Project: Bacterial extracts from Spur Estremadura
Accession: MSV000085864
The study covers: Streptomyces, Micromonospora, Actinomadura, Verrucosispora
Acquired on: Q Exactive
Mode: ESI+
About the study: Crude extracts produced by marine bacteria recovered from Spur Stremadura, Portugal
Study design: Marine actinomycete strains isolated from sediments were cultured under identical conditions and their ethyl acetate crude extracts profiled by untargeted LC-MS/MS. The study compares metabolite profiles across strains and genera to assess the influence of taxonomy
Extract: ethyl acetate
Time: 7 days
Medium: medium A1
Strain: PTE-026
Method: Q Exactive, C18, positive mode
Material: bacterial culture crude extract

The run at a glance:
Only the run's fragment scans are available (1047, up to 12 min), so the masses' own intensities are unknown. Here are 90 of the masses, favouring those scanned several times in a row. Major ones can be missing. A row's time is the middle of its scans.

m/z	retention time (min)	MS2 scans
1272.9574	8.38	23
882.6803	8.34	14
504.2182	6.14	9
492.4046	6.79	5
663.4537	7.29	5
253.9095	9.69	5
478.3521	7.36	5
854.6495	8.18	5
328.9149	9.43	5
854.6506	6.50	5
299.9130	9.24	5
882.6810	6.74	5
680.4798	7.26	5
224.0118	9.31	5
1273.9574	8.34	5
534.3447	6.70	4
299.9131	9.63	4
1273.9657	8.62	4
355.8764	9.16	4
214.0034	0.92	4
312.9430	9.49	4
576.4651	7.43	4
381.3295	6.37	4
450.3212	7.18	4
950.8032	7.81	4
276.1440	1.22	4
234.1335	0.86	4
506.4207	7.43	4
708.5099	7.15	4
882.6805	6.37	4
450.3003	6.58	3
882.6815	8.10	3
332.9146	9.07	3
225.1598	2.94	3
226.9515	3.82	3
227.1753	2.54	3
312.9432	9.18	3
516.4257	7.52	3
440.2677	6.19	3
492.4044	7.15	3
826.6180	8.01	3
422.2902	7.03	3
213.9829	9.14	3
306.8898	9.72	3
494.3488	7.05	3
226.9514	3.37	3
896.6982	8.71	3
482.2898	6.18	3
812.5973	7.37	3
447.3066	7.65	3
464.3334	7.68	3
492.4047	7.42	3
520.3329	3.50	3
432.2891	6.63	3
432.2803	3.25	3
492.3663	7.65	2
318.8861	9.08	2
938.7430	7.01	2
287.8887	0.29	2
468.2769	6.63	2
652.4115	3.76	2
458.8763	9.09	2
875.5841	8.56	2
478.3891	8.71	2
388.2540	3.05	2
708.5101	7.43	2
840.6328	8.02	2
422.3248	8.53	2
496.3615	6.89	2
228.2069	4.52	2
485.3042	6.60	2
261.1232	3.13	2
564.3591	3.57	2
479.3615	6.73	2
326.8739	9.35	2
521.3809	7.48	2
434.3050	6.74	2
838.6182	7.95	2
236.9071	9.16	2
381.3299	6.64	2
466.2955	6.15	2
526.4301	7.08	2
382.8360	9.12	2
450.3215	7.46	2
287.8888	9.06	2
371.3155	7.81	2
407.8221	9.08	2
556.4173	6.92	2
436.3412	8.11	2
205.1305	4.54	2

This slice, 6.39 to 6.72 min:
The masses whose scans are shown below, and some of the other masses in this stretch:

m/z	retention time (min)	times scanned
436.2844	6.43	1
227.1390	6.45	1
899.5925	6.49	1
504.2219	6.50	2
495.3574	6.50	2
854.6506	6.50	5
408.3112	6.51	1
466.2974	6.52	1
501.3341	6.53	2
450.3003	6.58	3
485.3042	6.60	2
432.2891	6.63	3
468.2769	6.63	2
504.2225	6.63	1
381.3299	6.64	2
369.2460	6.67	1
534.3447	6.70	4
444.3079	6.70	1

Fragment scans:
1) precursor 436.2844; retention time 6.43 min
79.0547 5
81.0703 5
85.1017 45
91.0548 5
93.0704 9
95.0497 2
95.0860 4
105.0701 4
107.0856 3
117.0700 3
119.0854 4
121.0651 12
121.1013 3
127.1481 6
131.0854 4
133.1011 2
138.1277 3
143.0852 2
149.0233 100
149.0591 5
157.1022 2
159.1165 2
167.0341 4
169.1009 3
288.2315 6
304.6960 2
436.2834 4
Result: Tentative formulas, best first: C28H38NO3+ 0.60; C21H43NO6P+ 0.35. The first would be C28H37NO3 as [M+H]+. Under C28H38NO3+: fragments: 288.2315 C19H30NO+, 149.0591 C9H9O2+, 149.0233 C8H5O3+, 131.0854 C10H11+, 127.1481 C9H19+, 121.0651 C8H9O+, 95.0860 C7H11+, 93.0704 C7H9+, 91.0548 C7H7+, 85.1017 C6H13+, 81.0703 C6H9+, 79.0547 C6H7+. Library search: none.

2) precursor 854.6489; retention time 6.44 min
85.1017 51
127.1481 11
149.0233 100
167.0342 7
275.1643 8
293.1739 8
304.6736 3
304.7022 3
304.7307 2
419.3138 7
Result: [2M+NH4]+ of C26H42O4; a weak lead is Diisononyl phthalate, CC(C)CCCCCCOC(=O)c1ccccc1C(=O)OCCCCCCC(C)C or something close to it. Another ion of the same compound would help confirm this.
Fragment ions:
- 419.3138 C26H43O4+
- 293.1739 C17H25O4+
- 275.1643 C17H23O3+
- 167.0342 C8H7O4+
- 149.0233 C8H5O3+
- 127.1481 C9H19+
- 85.1017 C6H13+

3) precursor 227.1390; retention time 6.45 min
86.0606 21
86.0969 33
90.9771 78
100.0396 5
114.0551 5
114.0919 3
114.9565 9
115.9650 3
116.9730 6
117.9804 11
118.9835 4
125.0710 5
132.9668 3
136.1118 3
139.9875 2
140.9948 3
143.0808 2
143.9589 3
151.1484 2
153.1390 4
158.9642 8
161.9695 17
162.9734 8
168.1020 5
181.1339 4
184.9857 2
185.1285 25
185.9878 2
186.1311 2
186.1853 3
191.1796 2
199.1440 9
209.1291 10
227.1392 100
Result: The ion is C11H19N2O3+.

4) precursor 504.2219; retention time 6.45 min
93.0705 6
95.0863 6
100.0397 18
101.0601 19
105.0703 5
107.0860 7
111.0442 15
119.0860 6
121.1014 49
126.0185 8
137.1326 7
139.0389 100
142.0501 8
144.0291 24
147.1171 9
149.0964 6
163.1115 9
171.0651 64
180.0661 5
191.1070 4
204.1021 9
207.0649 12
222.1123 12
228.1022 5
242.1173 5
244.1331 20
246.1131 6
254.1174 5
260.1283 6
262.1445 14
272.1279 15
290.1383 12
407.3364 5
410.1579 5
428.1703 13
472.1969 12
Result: C26H34NO9+; most likely C26H33NO9 as [M+H]+. No structure assigned.
Structure candidates for C26H33NO9 [M+H]+, most likely first:
- Antibiotic BU-2313 B, COC(=O)C1C(C)OC2(C)CC(=O)C3OC12OC(C(C)C=C(C)C=CC(O)=C1C(=O)CNC1=O)C3C 17%
- COC(=O)C1C(C)OC2C(C)C(=O)C3OC21OC(C(C)C=C(C)C=CC(O)=C1C(=O)CNC1=O)C3C 15%
- COC(=O)C(C)C1OC12CC(=O)C1OC2(C)OC(C(C)C=C(C)C=CC(=O)C2=C(O)NCC2=O)C1C 5%
- something else 63%
Fragment ions:
- 472.1969 C25H30NO8+ (loss of CH4O)
- 428.1703 C23H26NO7+ (loss of C3H8O2)
- 290.1383 C16H20NO4+
- 272.1279 C16H18NO3+
- 262.1445 C15H20NO3+
- 260.1283 C15H18NO3+
- 254.1174 C16H16NO2+
- 246.1131 C14H16NO3+
- 244.1331 C15H18NO2+
- 242.1173 C15H16NO2+
- 228.1022 C14H14NO2+
- 222.1123 C12H16NO3+
- 207.0649 C11H11O4+
- 204.1021 C12H14NO2+
- 191.1070 C12H15O2+
- 180.0661 C9H10NO3+
- 171.0651 C8H11O4+
- 163.1115 C11H15O+
- 149.0964 C10H13O+
- 147.1171 C11H15+
- 144.0291 C5H6NO4+
- 142.0501 C6H8NO3+
- 139.0389 C7H7O3+
- 137.1326 C10H17+
- 126.0185 C5H4NO3+
- 121.1014 C9H13+
- 119.0860 C9H11+
- 111.0442 C6H7O2+
- 107.0860 C8H11+
- 105.0703 C8H9+
- 101.0601 C5H9O2+
- 100.0397 C4H6NO2+
- 95.0863 C7H11+
- 93.0705 C7H9+

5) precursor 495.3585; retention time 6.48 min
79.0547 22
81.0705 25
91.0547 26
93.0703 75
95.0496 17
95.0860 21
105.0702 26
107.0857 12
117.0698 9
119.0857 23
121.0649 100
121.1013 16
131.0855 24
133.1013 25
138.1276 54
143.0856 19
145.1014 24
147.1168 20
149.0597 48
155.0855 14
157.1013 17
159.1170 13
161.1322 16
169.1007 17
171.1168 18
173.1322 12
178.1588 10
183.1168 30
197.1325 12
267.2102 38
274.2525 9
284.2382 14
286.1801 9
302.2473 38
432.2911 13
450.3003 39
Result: Mass differences fit C2H7N to 450.3003. Tentative formulas, best first: C31H47N2O3+ 0.17. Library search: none. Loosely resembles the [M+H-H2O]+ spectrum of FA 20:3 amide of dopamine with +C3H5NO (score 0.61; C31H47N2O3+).

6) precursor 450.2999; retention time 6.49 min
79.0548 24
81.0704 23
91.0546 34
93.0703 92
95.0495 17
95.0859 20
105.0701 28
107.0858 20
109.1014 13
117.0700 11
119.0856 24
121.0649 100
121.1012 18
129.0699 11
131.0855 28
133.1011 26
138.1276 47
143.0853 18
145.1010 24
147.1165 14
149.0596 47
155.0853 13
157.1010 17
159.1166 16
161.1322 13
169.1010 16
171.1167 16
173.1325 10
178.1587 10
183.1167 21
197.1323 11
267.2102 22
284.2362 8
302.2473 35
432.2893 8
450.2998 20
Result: The ion is C29H40NO3+.
Fragment ions:
- 450.2998 C29H40NO3+ (precursor)
- 432.2893 C29H38NO2+ (loss of H2O)
- 302.2473 C20H32NO+ (loss of C9H8O2)
- 284.2362 C20H30N+ (loss of C9H10O3)
- 267.2102 C20H27+ (loss of C9H13NO3)
- 197.1323 C15H17+
- 183.1167 C14H15+
- 178.1587 C12H20N+
- 173.1325 C13H17+
- 171.1167 C13H15+
- 169.1010 C13H13+
- 161.1322 C12H17+
- 159.1166 C12H15+
- 157.1010 C12H13+
- 155.0853 C12H11+
- 149.0596 C9H9O2+
- 147.1165 C11H15+
- 145.1010 C11H13+
- 143.0853 C11H11+
- 138.1276 C9H16N+
- 133.1011 C10H13+
- 131.0855 C10H11+
- 129.0699 C10H9+
- 121.1012 C9H13+
- 121.0649 C8H9O+
- 119.0856 C9H11+
- 117.0700 C9H9+
- 109.1014 C8H13+
- 107.0858 C8H11+
- 105.0701 C8H9+
- 95.0859 C7H11+
- 95.0495 C6H7O+
- 93.0703 C7H9+
- 91.0546 C7H7+
- 81.0704 C6H9+
- 79.0548 C6H7+

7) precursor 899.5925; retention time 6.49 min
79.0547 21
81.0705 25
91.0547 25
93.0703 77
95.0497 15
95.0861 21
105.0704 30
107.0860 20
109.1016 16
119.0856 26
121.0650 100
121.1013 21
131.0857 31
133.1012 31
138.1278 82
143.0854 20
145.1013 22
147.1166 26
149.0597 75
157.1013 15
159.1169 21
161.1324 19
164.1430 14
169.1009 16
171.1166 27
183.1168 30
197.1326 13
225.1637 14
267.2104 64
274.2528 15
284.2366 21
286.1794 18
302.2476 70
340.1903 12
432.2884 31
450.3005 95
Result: Tentative composition C58H79N2O6+. Another ion of the same compound would help confirm this.
Fragment ions:
- 450.3005 C29H40NO3+
- 340.1903 C21H26NO3+
- 302.2476 C20H32NO+
- 286.1794 C18H24NO2+
- 284.2366 C20H30N+
- 274.2528 C19H32N+
- 225.1637 C17H21+
- 197.1326 C15H17+
- 183.1168 C14H15+
- 171.1166 C13H15+
- 169.1009 C13H13+
- 164.1430 C11H18N+
- 161.1324 C12H17+
- 159.1169 C12H15+
- 157.1013 C12H13+
- 149.0597 C9H9O2+
- 147.1166 C11H15+
- 145.1013 C11H13+
- 143.0854 C11H11+
- 138.1278 C9H16N+
- 133.1012 C10H13+
- 131.0857 C10H11+
- 121.1013 C9H13+
- 121.0650 C8H9O+
- 119.0856 C9H11+
- 109.1016 C8H13+
- 107.0860 C8H11+
- 105.0704 C8H9+
- 95.0861 C7H11+
- 95.0497 C6H7O+
- 93.0703 C7H9+
- 91.0547 C7H7+
- 81.0705 C6H9+
- 79.0547 C6H7+

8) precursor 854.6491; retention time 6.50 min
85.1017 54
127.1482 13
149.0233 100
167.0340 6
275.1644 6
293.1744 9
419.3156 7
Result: C52H88NO8+; most likely C26H42O4 as [2M+NH4]+. No structure assigned. Likely class: Benzene and substituted derivatives. Another ion of the same compound would help confirm this.
Fragment ions:
- 419.3156 C26H43O4+
- 293.1744 C17H25O4+
- 275.1644 C17H23O3+
- 167.0340 C8H7O4+
- 149.0233 C8H5O3+
- 127.1482 C9H19+
- 85.1017 C6H13+

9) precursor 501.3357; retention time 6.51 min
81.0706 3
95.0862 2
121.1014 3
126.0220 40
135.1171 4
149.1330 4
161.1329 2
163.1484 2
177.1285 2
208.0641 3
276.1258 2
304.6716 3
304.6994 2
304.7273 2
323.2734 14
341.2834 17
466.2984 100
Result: [M+NH4]+ of C26H45NO5S, probably Taurolithocholic acid, CC(CCC(=O)NCCS(=O)(=O)O)C1CCC2C3CCC4CC(O)CCC4(C)C3CCC12C.
Structure candidates for C26H45NO5S [M+NH4]+, most likely first:
- Taurolithocholic acid, CC(CCC(=O)NCCS(=O)(=O)O)C1CCC2C3CCC4CC(O)CCC4(C)C3CCC12C 73%
- something else 27%
Fragment ions:
- 466.2984 C26H44NO4S+ (loss of H2O + NH3)
- 149.1330 C11H17+
- 135.1171 C10H15+
- 126.0220 C2H8NO3S+

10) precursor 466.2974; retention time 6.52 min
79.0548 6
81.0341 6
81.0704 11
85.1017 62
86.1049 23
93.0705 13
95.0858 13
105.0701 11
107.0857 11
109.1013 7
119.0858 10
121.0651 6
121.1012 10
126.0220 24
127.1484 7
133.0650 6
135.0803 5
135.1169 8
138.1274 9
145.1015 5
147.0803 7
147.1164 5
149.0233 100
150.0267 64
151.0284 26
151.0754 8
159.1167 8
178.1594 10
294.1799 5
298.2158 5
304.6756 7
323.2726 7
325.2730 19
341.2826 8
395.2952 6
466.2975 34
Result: Fragments with one fitting formula: 127.1484 C9H19+, 85.1017 C6H13+. No formula scored well. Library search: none.

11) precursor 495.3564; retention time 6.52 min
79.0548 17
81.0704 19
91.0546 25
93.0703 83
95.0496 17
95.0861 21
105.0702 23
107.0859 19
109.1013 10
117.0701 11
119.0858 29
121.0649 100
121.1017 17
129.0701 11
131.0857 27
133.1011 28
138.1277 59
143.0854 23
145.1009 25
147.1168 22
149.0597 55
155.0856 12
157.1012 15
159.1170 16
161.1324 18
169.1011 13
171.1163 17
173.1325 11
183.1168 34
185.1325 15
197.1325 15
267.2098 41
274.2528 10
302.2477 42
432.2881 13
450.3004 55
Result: Mass differences fit C2H7N to 450.3004. Tentative formulas, best first: C31H47N2O3+ 0.11. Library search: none.

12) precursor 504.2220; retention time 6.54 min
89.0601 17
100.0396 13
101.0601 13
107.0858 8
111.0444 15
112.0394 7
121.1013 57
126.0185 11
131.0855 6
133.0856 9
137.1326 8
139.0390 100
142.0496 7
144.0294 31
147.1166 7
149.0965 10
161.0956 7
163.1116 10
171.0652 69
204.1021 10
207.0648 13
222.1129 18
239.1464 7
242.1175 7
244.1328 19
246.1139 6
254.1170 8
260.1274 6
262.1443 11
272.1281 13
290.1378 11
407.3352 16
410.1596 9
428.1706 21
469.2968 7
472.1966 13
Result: C26H34NO9+; most likely C26H33NO9 as [M+H]+. No structure assigned.
Structure candidates for C26H33NO9 [M+H]+, most likely first:
- Antibiotic BU-2313 B, COC(=O)C1C(C)OC2(C)CC(=O)C3OC12OC(C(C)C=C(C)C=CC(O)=C1C(=O)CNC1=O)C3C 17%
- COC(=O)C1C(C)OC2C(C)C(=O)C3OC21OC(C(C)C=C(C)C=CC(O)=C1C(=O)CNC1=O)C3C 15%
- COC(=O)C(C)C1OC12CC(=O)C1OC2(C)OC(C(C)C=C(C)C=CC(=O)C2=C(O)NCC2=O)C1C 5%
- something else 63%
Fragment ions:
- 472.1966 C25H30NO8+ (loss of CH4O)
- 428.1706 C23H26NO7+ (loss of C3H8O2)
- 410.1596 C23H24NO6+
- 290.1378 C16H20NO4+
- 272.1281 C16H18NO3+
- 262.1443 C15H20NO3+
- 260.1274 C15H18NO3+
- 254.1170 C16H16NO2+
- 246.1139 C14H16NO3+
- 244.1328 C15H18NO2+
- 242.1175 C15H16NO2+
- 239.1464 C17H19O+
- 222.1129 C12H16NO3+
- 207.0648 C11H11O4+
- 204.1021 C12H14NO2+
- 171.0652 C8H11O4+
- 163.1116 C11H15O+
- 161.0956 C11H13O+
- 149.0965 C10H13O+
- 147.1166 C11H15+
- 144.0294 C5H6NO4+
- 142.0496 C6H8NO3+
- 139.0390 C7H7O3+
- 137.1326 C10H17+
- 133.0856 C6H13O3+
- 131.0855 C10H11+
- 126.0185 C5H4NO3+
- 121.1013 C9H13+
- 112.0394 C5H6NO2+
- 111.0444 C6H7O2+
- 107.0858 C8H11+
- 101.0601 C5H9O2+
- 100.0396 C4H6NO2+
- 89.0601 C4H9O2+

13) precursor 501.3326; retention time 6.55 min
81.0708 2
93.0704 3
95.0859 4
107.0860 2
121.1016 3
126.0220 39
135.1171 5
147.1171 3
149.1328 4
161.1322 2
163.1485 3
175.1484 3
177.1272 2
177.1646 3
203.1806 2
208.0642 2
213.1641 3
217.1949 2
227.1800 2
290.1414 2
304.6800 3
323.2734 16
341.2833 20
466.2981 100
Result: [M+NH4]+ of C26H45NO5S, probably Taurolithocholic acid, CC(CCC(=O)NCCS(=O)(=O)O)C1CCC2C3CCC4CC(O)CCC4(C)C3CCC12C. Likely class: Steroids and steroid derivatives.
Structure candidates for C26H45NO5S [M+NH4]+, most likely first:
- Taurolithocholic acid, CC(CCC(=O)NCCS(=O)(=O)O)C1CCC2C3CCC4CC(O)CCC4(C)C3CCC12C 73%
- something else 27%
Fragment ions:
- 466.2981 C26H44NO4S+ (loss of H2O + NH3)
- 135.1171 C10H15+
- 126.0220 C2H8NO3S+

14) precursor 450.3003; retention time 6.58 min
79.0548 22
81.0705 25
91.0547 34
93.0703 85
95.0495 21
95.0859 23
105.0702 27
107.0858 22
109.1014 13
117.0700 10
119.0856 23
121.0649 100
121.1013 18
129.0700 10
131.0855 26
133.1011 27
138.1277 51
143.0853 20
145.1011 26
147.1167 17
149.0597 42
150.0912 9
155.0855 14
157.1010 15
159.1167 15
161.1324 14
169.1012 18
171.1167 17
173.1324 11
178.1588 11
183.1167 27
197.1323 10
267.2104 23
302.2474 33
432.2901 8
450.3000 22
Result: C29H40NO3+; most likely C29H39NO3 as [M+H]+. No structure assigned.
Structure candidates for C29H39NO3 [M+H]+, most likely first:
- heronamide C, CCCC=CC=CCC1CC=CC=C(C)C=CC=CC(O)C(O)C=C(C)C=CC=CC(=O)N1 39%
- CCCC=CC=CCC1C=CC=C(C)C=CC=CCC(O)C(O)C=C(C)C=CC=CC(=O)N1 9%
- something else 52%
Fragment ions:
- 450.3000 C29H40NO3+ (precursor)
- 432.2901 C29H38NO2+ (loss of H2O)
- 302.2474 C20H32NO+ (loss of C9H8O2)
- 267.2104 C20H27+ (loss of C9H13NO3)
- 197.1323 C15H17+
- 183.1167 C14H15+
- 178.1588 C12H20N+
- 173.1324 C13H17+
- 171.1167 C13H15+
- 169.1012 C13H13+
- 161.1324 C12H17+
- 159.1167 C12H15+
- 157.1010 C12H13+
- 155.0855 C12H11+
- 150.0912 C9H12NO+
- 149.0597 C9H9O2+
- 147.1167 C11H15+
- 145.1011 C11H13+
- 143.0853 C11H11+
- 138.1277 C9H16N+
- 133.1011 C10H13+
- 131.0855 C10H11+
- 129.0700 C10H9+
- 121.1013 C9H13+
- 121.0649 C8H9O+
- 119.0856 C9H11+
- 117.0700 C9H9+
- 109.1014 C8H13+
- 107.0858 C8H11+
- 105.0702 C8H9+
- 95.0859 C7H11+
- 95.0495 C6H7O+
- 93.0703 C7H9+
- 91.0547 C7H7+
- 81.0705 C6H9+
- 79.0548 C6H7+

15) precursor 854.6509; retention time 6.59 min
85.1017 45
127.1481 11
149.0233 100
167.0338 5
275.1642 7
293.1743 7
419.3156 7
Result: C52H88NO8+; most likely C26H42O4 as [2M+NH4]+. No structure assigned. Another ion of the same compound would help confirm this.
Fragment ions:
- 419.3156 C26H43O4+
- 293.1743 C17H25O4+
- 275.1642 C17H23O3+
- 167.0338 C8H7O4+
- 149.0233 C8H5O3+
- 127.1481 C9H19+
- 85.1017 C6H13+

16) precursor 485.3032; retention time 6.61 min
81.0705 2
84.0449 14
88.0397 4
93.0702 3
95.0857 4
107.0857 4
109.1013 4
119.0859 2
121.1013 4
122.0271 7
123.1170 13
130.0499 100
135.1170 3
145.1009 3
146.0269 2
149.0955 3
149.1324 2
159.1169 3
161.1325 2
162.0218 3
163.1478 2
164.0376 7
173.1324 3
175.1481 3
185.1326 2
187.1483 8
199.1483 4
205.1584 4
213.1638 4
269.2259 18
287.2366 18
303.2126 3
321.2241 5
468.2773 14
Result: C25H45N2O5S+; most likely C25H41NO5S as [M+NH4]+. No structure assigned.
Fragment ions:
- 468.2773 C25H42NO5S+ (loss of NH3)
- 213.1638 C16H21+
- 205.1584 C14H21O+
- 187.1483 C14H19+
- 164.0376 C5H10NO3S+
- 130.0499 C5H8NO3+
- 123.1170 C9H15+
- 122.0271 C3H8NO2S+
- 121.1013 C9H13+
- 109.1013 C8H13+
- 88.0397 C3H6NO2+
- 84.0449 C4H6NO+

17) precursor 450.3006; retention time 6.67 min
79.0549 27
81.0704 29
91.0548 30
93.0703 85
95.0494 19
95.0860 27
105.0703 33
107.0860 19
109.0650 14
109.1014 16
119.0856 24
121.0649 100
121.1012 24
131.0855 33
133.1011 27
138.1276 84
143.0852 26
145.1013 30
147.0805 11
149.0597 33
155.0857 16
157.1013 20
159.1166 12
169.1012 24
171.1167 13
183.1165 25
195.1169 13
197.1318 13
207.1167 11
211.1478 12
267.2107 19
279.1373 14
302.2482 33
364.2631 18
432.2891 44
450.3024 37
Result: C29H40NO3+; most likely C29H39NO3 as [M+H]+. No structure assigned.
Structure candidates for C29H39NO3 [M+H]+, most likely first:
- heronamide C, CCCC=CC=CCC1CC=CC=C(C)C=CC=CC(O)C(O)C=C(C)C=CC=CC(=O)N1 39%
- CCCC=CC=CCC1C=CC=C(C)C=CC=CCC(O)C(O)C=C(C)C=CC=CC(=O)N1 9%
- something else 52%
Fragment ions:
- 450.3024 C29H40NO3+ (precursor)
- 432.2891 C29H38NO2+ (loss of H2O)
- 364.2631 C25H34NO+ (loss of C4H6O2)
- 302.2482 C20H32NO+ (loss of C9H8O2)
- 279.1373 C19H19O2+ (loss of C10H21NO)
- 267.2107 C20H27+ (loss of C9H13NO3)
- 211.1478 C16H19+
- 207.1167 C16H15+
- 197.1318 C15H17+
- 195.1169 C15H15+
- 183.1165 C14H15+
- 171.1167 C13H15+
- 169.1012 C13H13+
- 159.1166 C12H15+
- 157.1013 C12H13+
- 155.0857 C12H11+
- 149.0597 C9H9O2+
- 147.0805 C10H11O+
- 145.1013 C11H13+
- 143.0852 C11H11+
- 138.1276 C9H16N+
- 133.1011 C10H13+
- 131.0855 C10H11+
- 121.1012 C9H13+
- 121.0649 C8H9O+
- 119.0856 C9H11+
- 109.1014 C8H13+
- 109.0650 C7H9O+
- 107.0860 C8H11+
- 105.0703 C8H9+
- 95.0860 C7H11+
- 95.0494 C6H7O+
- 93.0703 C7H9+
- 91.0548 C7H7+
- 81.0704 C6H9+
- 79.0549 C6H7+

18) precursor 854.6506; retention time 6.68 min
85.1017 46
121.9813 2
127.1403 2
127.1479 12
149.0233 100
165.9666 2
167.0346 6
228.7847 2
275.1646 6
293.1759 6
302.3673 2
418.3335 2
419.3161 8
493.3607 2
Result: C52H88NO8+; most likely C26H42O4 as [2M+NH4]+. No structure assigned. Another ion of the same compound would help confirm this.
Fragment ions:
- 419.3161 C26H43O4+
- 293.1759 C17H25O4+
- 275.1646 C17H23O3+
- 167.0346 C8H7O4+
- 149.0233 C8H5O3+
- 127.1479 C9H19+
- 85.1017 C6H13+

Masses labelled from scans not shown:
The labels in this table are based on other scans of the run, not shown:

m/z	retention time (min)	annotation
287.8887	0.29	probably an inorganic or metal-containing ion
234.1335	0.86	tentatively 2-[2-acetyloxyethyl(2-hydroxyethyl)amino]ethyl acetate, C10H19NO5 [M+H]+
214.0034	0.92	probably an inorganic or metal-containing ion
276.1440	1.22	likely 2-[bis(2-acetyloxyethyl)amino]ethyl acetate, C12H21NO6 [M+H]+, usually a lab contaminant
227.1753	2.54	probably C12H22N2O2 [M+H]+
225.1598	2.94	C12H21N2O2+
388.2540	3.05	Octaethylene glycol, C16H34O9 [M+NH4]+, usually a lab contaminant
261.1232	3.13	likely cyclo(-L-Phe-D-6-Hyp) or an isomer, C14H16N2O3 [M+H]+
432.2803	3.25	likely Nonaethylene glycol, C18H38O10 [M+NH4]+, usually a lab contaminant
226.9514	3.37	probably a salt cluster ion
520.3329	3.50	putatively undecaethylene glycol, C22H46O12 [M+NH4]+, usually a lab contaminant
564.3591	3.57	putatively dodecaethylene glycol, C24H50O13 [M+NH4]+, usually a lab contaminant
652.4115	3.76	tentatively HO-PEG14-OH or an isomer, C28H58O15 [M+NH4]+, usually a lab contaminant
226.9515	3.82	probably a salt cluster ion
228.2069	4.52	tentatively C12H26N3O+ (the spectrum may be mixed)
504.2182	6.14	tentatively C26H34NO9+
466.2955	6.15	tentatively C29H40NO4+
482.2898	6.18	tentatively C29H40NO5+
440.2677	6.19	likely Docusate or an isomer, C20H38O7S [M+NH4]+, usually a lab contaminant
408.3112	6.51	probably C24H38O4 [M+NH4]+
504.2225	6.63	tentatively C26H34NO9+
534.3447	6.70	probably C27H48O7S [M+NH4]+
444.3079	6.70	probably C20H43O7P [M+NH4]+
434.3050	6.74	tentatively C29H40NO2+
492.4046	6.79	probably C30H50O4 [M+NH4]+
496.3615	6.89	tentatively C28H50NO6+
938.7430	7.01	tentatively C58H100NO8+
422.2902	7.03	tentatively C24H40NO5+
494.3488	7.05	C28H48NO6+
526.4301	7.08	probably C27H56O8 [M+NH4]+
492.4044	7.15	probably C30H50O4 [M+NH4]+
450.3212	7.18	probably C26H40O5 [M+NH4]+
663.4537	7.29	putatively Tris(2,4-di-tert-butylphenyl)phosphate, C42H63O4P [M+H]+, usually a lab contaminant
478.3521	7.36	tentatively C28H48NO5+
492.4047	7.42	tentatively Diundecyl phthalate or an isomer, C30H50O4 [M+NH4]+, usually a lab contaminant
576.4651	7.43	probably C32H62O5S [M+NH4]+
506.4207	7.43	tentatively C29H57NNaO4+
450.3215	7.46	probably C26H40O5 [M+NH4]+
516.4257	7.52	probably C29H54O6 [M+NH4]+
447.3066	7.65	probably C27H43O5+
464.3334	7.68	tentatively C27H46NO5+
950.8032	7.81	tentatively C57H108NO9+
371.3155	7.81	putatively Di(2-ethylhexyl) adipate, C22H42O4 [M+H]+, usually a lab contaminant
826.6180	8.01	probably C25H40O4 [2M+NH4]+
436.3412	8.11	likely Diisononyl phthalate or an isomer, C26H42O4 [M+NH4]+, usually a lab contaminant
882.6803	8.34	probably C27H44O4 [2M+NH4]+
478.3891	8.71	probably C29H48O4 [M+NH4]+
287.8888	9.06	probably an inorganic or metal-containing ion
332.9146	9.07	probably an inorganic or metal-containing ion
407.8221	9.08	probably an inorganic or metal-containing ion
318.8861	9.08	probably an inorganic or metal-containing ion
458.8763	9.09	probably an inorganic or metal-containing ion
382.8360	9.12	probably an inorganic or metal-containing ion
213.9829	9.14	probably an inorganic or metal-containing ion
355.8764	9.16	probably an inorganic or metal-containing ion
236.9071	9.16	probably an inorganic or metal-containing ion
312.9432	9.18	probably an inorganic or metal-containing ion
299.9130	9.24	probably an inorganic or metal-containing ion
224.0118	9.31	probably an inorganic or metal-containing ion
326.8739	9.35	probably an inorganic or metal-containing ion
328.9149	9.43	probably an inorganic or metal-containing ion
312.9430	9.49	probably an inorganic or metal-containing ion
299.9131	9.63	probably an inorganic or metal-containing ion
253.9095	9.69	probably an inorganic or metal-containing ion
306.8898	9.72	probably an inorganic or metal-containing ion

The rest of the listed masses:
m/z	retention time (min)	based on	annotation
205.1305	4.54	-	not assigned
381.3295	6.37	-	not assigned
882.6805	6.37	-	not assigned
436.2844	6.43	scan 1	not assigned
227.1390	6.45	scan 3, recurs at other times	probably C11H19N2O3+ (perhaps background, or a peak's tail)
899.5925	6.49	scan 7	tentatively C58H79N2O6+
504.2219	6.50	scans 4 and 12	probably C26H33NO9 [M+H]+
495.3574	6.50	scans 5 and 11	not assigned
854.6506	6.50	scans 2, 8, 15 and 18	tentatively Diisononyl phthalate or an isomer, C26H42O4 [2M+NH4]+, usually a lab contaminant
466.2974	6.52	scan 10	not assigned
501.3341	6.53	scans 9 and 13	likely Taurolithocholic acid, C26H45NO5S [M+NH4]+
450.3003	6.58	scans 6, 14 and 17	probably C29H39NO3 [M+H]+
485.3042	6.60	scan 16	probably C25H41NO5S [M+NH4]+
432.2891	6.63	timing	probably [M+H-H2O]+ of the molecule that gives 450.3003 (C29H39NO3)
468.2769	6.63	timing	probably [M+H]+ of the molecule that gives 485.3042 (C25H41NO5S)
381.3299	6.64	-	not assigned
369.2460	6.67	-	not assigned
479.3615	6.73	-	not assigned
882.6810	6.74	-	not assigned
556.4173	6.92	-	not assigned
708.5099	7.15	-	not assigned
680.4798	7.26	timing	probably [M+NH4]+ of the molecule that gives 663.4537 (putatively Tris(2,4-di-tert-butylphenyl)phosphate), usually a lab contaminant
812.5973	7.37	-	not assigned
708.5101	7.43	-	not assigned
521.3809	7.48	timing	probably [M+Na]+ of the molecule that gives 516.4257 (C29H54O6)
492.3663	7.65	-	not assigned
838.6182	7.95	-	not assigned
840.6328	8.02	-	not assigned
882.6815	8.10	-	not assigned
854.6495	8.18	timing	probably [2M+NH4]+ of the molecule that gives 436.3412 (likely Diisononyl phthalate or an isomer), usually a lab contaminant
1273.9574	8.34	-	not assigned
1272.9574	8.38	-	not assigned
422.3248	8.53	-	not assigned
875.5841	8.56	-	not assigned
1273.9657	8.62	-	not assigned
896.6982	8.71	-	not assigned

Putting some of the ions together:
- At 6.58 min, 2 masses probably come from one molecule, C29H39NO3: 450.3003 [M+H]+ and 432.2891 [M+H-H2O]+.
- At 6.60 min, 2 masses probably come from one molecule, C25H41NO5S: 485.3042 [M+NH4]+ and 468.2769 [M+H]+.
- At 7.29 min, 2 masses probably come from one molecule, putatively Tris(2,4-di-tert-butylphenyl)phosphate (C42H63O4P), usually a lab contaminant: 663.4537 [M+H]+ and 680.4798 [M+NH4]+.
- At 7.52 min, 2 masses probably come from one molecule, C29H54O6: 516.4257 [M+NH4]+ and 521.3809 [M+Na]+.
- At 8.11 min, 2 masses probably come from one molecule, likely Diisononyl phthalate or an isomer (C26H42O4), usually a lab contaminant: 436.3412 [M+NH4]+ and 854.6495 [2M+NH4]+.